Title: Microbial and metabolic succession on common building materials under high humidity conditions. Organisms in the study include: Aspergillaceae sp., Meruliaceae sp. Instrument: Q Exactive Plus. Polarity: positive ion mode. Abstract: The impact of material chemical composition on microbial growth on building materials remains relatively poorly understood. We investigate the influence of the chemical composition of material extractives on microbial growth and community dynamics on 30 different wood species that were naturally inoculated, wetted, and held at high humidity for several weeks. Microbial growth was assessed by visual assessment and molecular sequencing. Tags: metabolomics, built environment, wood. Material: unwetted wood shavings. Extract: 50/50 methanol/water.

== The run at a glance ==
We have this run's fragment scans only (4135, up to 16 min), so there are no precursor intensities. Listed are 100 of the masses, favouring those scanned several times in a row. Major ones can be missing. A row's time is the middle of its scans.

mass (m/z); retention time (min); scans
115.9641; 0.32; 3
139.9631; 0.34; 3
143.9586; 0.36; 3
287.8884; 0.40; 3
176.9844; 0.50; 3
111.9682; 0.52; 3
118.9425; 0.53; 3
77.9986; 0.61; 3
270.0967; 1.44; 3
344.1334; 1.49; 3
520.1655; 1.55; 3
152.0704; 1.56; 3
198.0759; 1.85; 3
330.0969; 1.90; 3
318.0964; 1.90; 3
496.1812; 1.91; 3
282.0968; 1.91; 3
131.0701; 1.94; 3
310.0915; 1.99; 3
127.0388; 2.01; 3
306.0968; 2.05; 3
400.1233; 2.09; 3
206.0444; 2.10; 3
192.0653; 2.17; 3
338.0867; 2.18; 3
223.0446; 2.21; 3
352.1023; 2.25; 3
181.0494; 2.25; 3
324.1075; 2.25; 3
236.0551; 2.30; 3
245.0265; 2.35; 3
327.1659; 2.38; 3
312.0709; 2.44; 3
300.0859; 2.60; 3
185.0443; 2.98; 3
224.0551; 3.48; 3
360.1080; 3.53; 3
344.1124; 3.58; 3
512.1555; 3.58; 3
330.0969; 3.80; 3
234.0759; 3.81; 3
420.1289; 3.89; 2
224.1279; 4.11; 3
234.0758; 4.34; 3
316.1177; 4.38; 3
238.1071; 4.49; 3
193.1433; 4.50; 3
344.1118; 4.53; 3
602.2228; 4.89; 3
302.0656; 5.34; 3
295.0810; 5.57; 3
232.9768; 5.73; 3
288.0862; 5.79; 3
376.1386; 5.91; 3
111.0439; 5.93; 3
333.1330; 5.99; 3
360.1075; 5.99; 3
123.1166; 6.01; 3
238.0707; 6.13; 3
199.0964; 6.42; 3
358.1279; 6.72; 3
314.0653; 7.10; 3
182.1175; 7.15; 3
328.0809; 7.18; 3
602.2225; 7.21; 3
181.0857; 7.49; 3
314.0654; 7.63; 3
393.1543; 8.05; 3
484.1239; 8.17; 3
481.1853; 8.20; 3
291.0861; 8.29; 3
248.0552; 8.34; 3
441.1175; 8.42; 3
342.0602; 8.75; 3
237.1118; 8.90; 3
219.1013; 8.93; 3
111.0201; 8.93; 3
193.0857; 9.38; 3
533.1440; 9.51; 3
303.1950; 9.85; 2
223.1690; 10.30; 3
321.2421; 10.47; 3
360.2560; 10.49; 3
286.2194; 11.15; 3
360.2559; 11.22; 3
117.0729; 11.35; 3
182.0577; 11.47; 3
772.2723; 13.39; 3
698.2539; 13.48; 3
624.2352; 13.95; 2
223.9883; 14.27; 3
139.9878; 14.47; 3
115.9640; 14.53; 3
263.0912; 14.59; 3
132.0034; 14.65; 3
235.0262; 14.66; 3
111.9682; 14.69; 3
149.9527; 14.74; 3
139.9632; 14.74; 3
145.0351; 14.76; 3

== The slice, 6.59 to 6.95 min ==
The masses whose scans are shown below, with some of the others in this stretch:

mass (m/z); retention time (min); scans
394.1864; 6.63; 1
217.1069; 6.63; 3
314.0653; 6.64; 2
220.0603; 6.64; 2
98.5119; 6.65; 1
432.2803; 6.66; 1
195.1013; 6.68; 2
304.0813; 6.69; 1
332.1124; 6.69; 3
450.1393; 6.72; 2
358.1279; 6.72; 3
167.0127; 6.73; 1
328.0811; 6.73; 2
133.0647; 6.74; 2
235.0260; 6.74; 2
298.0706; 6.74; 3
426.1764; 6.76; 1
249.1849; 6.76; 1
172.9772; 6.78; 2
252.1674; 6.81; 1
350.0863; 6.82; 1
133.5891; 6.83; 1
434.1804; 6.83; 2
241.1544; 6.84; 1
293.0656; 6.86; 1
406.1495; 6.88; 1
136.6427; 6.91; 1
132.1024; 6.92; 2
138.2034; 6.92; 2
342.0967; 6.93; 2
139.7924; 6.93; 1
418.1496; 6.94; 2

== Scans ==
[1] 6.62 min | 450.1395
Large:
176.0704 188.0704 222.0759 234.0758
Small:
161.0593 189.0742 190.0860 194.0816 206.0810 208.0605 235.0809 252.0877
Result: Ion formula probably C21H24NO10+.
Peaks: 161.0593 = C10H9O2+ | 176.0704 = C10H10NO2+ | 188.0704 = C11H10NO2+ | 190.0860 = C11H12NO2+ | 194.0816 = C10H12NO3+ | 206.0810 = C11H12NO3+ | 208.0605 = C10H10NO4+ | 222.0759 = C11H12NO4+ | 234.0758 = C12H12NO4+

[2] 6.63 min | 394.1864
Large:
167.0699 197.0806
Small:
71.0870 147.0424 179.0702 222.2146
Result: Ion formula probably C20H28NO7+.
Peaks: 167.0699 = C9H11O3+ | 179.0702 = C10H11O3+ | 197.0806 = C10H13O4+

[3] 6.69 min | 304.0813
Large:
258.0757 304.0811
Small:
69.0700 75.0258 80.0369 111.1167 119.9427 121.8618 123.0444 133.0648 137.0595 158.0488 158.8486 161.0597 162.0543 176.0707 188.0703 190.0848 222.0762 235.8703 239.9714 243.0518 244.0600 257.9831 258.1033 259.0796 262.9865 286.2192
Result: Ion formula probably C15H14NO6+.
Peaks: 69.0700 = C5H9+ | 133.0648 = C9H9O+ | 137.0595 = C8H9O2+ | 161.0597 = C10H9O2+ | 162.0543 = C9H8NO2+ | 176.0707 = C10H10NO2+ | 243.0518 = C13H9NO4+• | 244.0600 = C13H10NO4+ (loss of C2H4O2) | 258.0757 = C14H12NO4+ (loss of CH2O2) | 304.0811 = C15H14NO6+ precursor

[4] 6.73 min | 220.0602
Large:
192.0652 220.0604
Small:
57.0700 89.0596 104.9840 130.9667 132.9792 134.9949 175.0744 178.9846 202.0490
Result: C11H10NO4+; most likely C11H9NO4 as [M+H]+. No structure assigned.
Possible structures for C11H9NO4 [M+H]+ (probability): 4-hydroxy-8-methoxyquinoline-2-carboxylic acid, COc1cccc2c(O)cc(C(=O)O)nc12 (32%) | COc1cc(C(=O)O)nc2c(O)cccc12 (6%) | 6-Methoxykynurenic acid, COc1ccc2[nH]c(C(=O)O)cc(=O)c2c1 (6%) | 7-Methoxy-4-oxo-1,4-dihydroquinoline-2-carboxylic acid, COc1ccc2c(=O)cc(C(=O)O)[nH]c2c1 (3%) | something else (53%)
Peaks: 192.0652 = C10H10NO3+ (loss of CO) | 202.0490 = C11H8NO3+ (loss of H2O) | 220.0604 = C11H10NO4+ precursor

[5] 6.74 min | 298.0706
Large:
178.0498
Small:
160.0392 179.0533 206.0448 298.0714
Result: C16H12NO5+; most likely C16H11NO5 as [M+H]+. No structure assigned.
Possible structures for C16H11NO5 [M+H]+ (probability): O=C(c1ccc(O)c(O)c1)c1nccc2cc(O)c(O)cc12 (43%) | N#CC(=Cc1ccc(O)c(O)c1)C(=O)c1ccc(O)c(O)c1 (19%) | something else (38%)
Peaks: 160.0392 = C9H6NO2+ | 178.0498 = C9H8NO3+ | 206.0448 = C10H8NO4+ (loss of C6H4O) | 298.0714 = C16H12NO5+ precursor

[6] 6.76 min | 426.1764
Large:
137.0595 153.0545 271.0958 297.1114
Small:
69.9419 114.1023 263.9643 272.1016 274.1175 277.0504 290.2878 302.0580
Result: Fragments with one fitting formula: 153.0545 C8H9O3+, 114.1023 C5H12N3+. Formula candidates: C21H24N5O5+ 0.28. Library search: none.

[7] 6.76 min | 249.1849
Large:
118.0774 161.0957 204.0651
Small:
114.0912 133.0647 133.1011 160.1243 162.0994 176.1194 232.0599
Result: C16H25O2+; most likely C16H24O2 as [M+H]+. No structure assigned. Likely class: Organooxygen compounds.
Peaks: 118.0774 = C9H10+• | 161.0957 = C11H13O+ (loss of C5H12O)

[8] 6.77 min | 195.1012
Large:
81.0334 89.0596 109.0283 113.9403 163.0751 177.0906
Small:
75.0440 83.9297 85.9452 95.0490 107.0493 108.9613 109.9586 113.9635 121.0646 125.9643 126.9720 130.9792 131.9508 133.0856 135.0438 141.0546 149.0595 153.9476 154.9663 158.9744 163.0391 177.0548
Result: C11H15O3+; most likely C11H14O3 as [M+H]+. No structure assigned.
Peaks: 81.0334 = C5H5O+ | 107.0493 = C7H7O+ (loss of C4H8O2) | 109.0283 = C6H5O2+ (loss of C5H10O) | 121.0646 = C8H9O+ (loss of C3H6O2) | 135.0438 = C8H7O2+ (loss of C3H8O) | 141.0546 = C7H9O3+ (loss of C4H6) | 149.0595 = C9H9O2+ (loss of C2H6O) | 163.0751 = C10H11O2+ (loss of CH4O) | 177.0906 = C11H13O2+ (loss of H2O)

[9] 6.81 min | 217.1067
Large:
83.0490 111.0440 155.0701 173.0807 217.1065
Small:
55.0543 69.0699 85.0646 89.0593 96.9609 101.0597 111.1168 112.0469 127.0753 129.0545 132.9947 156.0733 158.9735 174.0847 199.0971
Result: Ion formula C10H17O5+; adduct and structure open.
Peaks: 55.0543 = C4H7+ | 69.0699 = C5H9+ | 83.0490 = C5H7O+ | 101.0597 = C5H9O2+ | 111.0440 = C6H7O2+ | 111.1168 = C8H15+ | 129.0545 = C6H9O3+ (loss of C4H8O2) | 155.0701 = C8H11O3+ (loss of C2H6O2) | 173.0807 = C8H13O4+ (loss of C2H4O) | 199.0971 = C10H15O4+ (loss of H2O) | 217.1065 = C10H17O5+ precursor

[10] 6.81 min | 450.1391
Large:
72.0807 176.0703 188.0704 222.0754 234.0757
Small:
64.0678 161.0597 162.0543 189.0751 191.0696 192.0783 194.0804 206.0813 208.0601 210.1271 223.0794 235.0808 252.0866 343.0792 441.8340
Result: Ion formula probably C21H24NO10+.
Peaks: 72.0807 = C4H10N+ | 161.0597 = C10H9O2+ | 176.0703 = C10H10NO2+ | 188.0704 = C11H10NO2+ | 191.0696 = C11H11O3+ | 192.0783 = C11H12O3+• | 206.0813 = C11H12NO3+ | 208.0601 = C10H10NO4+ | 222.0754 = C11H12NO4+ | 234.0757 = C12H12NO4+ | 252.0866 = C12H14NO5+

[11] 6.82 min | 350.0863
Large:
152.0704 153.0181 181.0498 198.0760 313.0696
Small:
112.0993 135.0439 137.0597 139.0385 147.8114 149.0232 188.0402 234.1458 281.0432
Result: C16H16NO8+; most likely C16H15NO8 as [M+H]+. No structure assigned.
Peaks: 135.0439 = C8H7O2+ | 137.0597 = C8H9O2+ | 139.0385 = C7H7O3+ | 149.0232 = C8H5O3+ | 152.0704 = C8H10NO2+ | 153.0181 = C7H5O4+ | 181.0498 = C9H9O4+ | 198.0760 = C9H12NO4+

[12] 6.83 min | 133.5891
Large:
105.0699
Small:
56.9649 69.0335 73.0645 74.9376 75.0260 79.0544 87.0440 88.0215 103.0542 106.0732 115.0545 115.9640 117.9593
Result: No confident formula. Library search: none.

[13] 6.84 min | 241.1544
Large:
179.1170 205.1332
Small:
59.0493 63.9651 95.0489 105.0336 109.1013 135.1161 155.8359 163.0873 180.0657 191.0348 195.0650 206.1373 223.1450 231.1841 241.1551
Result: C12H21N2O3+; most likely C12H20N2O3 as [M+H]+. No structure assigned. Likely class: Diazines.
Possible structures for C12H20N2O3 [M+H]+ (probability): CCC(C)(O)c1cnc(CC(C)C)c(=O)n1O (17%) | something else (83%)
Peaks: 59.0493 = C3H7O+ | 179.1170 = C10H15N2O+ (loss of C2H6O2) | 205.1332 = C12H17N2O+ (loss of 2 H2O) | 223.1450 = C12H19N2O2+ (loss of H2O) | 241.1551 = C12H21N2O3+ precursor

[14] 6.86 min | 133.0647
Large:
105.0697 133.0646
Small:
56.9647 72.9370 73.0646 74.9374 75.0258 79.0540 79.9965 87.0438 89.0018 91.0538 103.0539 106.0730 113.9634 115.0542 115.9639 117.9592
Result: Ion formula C9H9O+; adduct and structure open.
Peaks: 103.0539 = C8H7+ (loss of CH2O) | 105.0697 = C8H9+ (loss of CO) | 133.0646 = C9H9O+ precursor

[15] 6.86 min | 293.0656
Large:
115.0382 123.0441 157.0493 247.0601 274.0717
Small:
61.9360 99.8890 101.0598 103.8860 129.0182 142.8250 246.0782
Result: Ion formula C14H13O7+; adduct and structure open.
Peaks: 115.0382 = C5H7O3+ | 123.0441 = C7H7O2+ | 129.0182 = C5H5O4+ | 157.0493 = C7H9O4+ | 247.0601 = C13H11O5+ (loss of CH2O2)

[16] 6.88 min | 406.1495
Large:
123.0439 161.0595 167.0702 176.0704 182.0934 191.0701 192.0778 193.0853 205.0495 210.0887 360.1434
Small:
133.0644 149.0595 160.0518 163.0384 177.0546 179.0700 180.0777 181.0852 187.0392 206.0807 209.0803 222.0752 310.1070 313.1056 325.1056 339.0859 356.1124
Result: Ion formula C20H24NO8+; adduct and structure open. Likely class: Benzodioxanes.
Peaks: 123.0439 = C7H7O2+ | 133.0644 = C9H9O+ | 149.0595 = C9H9O2+ | 161.0595 = C10H9O2+ | 163.0384 = C9H7O3+ | 167.0702 = C9H11O3+ | 176.0704 = C10H10NO2+ | 177.0546 = C10H9O3+ | 179.0700 = C10H11O3+ | 180.0777 = C10H12O3+• | 181.0852 = C10H13O3+ | 182.0934 = C10H14O3+• | 187.0392 = C11H7O3+ | 191.0701 = C11H11O3+ | 192.0778 = C11H12O3+• | 193.0853 = C11H13O3+ | 205.0495 = C11H9O4+ | 206.0807 = C11H12NO3+ | 209.0803 = C11H13O4+ | 210.0887 = C11H14O4+• | 222.0752 = C11H12NO4+ | 310.1070 = C18H16NO4+ | 313.1056 = C18H17O5+ (loss of C2H7NO3) | 325.1056 = C19H17O5+ | 339.0859 = C19H15O6+ | 356.1124 = C19H18NO6+ | 360.1434 = C19H22NO6+ (loss of CH2O2)

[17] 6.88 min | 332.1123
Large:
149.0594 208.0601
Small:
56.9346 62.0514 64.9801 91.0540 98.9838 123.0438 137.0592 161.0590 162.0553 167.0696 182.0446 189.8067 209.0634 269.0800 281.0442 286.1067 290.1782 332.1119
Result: C17H18NO6+; most likely C17H17NO6 as [M+H]+. No structure assigned. Likely class: Isoquinolines and derivatives.
Possible structures for C17H17NO6 [M+H]+ (probability): O=C(O)C1(Cc2ccc(O)c(O)c2)NCCc2cc(O)c(O)cc21 (16%) | O=C(O)C1Cc2cc(O)c(O)cc2C(Cc2ccc(O)c(O)c2)N1 (in silico) (16%) | something else (68%)
Peaks: 137.0592 = C8H9O2+ | 149.0594 = C9H9O2+ | 162.0553 = C9H8NO2+ | 182.0446 = C8H8NO4+ | 208.0601 = C10H10NO4+ | 269.0800 = C16H13O4+ (loss of CH5NO2) | 332.1119 = C17H18NO6+ precursor

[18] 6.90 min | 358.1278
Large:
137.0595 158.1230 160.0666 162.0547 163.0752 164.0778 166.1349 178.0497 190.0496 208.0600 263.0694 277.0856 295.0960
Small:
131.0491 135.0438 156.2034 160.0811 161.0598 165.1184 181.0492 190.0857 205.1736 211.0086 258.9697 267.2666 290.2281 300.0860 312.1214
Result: C19H20NO6+; most likely C19H19NO6 as [M+H]+. No structure assigned.
Peaks: 131.0491 = C9H7O+ | 135.0438 = C8H7O2+ | 137.0595 = C8H9O2+ | 161.0598 = C10H9O2+ | 162.0547 = C9H8NO2+ | 163.0752 = C10H11O2+ | 178.0497 = C9H8NO3+ | 181.0492 = C9H9O4+ | 190.0496 = C10H8NO3+ | 190.0857 = C11H12NO2+ | 208.0600 = C10H10NO4+ | 263.0694 = C17H11O3+ | 277.0856 = C18H13O3+ | 295.0960 = C18H15O4+ (loss of CH5NO2) | 300.0860 = C16H14NO5+ (loss of C3H6O) | 312.1214 = C18H18NO4+ (loss of CH2O2)

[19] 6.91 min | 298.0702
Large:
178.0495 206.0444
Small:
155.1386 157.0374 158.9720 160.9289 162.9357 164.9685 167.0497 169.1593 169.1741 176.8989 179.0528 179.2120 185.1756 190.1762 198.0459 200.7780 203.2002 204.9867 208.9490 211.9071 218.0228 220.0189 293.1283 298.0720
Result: Formula candidates: C16H12NO5+ 0.58. The first would be C16H11NO5 as [M+H]+. Under C16H12NO5+: fragment formulas: 206.0444 C10H8NO4+, 178.0495 C9H8NO3+, 167.0497 C12H7O+. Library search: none.

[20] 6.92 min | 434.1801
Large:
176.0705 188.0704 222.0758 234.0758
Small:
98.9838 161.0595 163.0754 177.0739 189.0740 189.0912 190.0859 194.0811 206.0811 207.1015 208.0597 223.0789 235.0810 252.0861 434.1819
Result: Ion formula probably C22H28NO8+.
Peaks: 161.0595 = C10H9O2+ | 176.0705 = C10H10NO2+ | 188.0704 = C11H10NO2+ | 190.0859 = C11H12NO2+ | 206.0811 = C11H12NO3+ | 208.0597 = C10H10NO4+ | 222.0758 = C11H12NO4+ | 234.0758 = C12H12NO4+ | 252.0861 = C12H14NO5+ | 434.1819 = C22H28NO8+ precursor

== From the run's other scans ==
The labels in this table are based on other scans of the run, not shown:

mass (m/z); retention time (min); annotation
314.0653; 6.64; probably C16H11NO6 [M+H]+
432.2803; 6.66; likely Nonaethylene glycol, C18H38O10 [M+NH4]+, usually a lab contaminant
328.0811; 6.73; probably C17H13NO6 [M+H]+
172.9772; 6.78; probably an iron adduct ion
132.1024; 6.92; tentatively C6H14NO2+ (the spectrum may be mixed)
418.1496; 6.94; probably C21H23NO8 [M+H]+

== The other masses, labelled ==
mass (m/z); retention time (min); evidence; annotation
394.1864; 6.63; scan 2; tentatively C20H28NO7+
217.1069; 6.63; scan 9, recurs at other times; C10H17O5+ (perhaps background, or a peak's tail)
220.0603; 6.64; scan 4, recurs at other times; probably C11H9NO4 [M+H]+ (perhaps background, or a peak's tail)
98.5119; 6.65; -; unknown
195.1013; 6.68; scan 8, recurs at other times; probably C11H14O3 [M+H]+ (perhaps background, or a peak's tail)
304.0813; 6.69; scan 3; tentatively C15H14NO6+
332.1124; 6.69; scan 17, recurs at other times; probably C17H17NO6 [M+H]+ (perhaps background, or a peak's tail)
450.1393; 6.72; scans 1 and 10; tentatively C21H24NO10+
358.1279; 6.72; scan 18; probably C19H19NO6 [M+H]+
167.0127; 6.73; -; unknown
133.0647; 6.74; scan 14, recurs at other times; C9H9O+ (perhaps background, or a peak's tail)
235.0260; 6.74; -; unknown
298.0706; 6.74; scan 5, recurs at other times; probably C16H11NO5 [M+H]+ (perhaps background, or a peak's tail)
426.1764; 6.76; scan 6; unknown
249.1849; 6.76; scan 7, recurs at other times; probably C16H24O2 [M+H]+ (perhaps background, or a peak's tail)
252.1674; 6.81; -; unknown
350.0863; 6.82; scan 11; probably C16H15NO8 [M+H]+
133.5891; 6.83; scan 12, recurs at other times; unknown (perhaps background, or a peak's tail)
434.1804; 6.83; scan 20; tentatively C22H28NO8+
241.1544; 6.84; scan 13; probably C12H20N2O3 [M+H]+
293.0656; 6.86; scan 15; C14H13O7+
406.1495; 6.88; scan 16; C20H24NO8+
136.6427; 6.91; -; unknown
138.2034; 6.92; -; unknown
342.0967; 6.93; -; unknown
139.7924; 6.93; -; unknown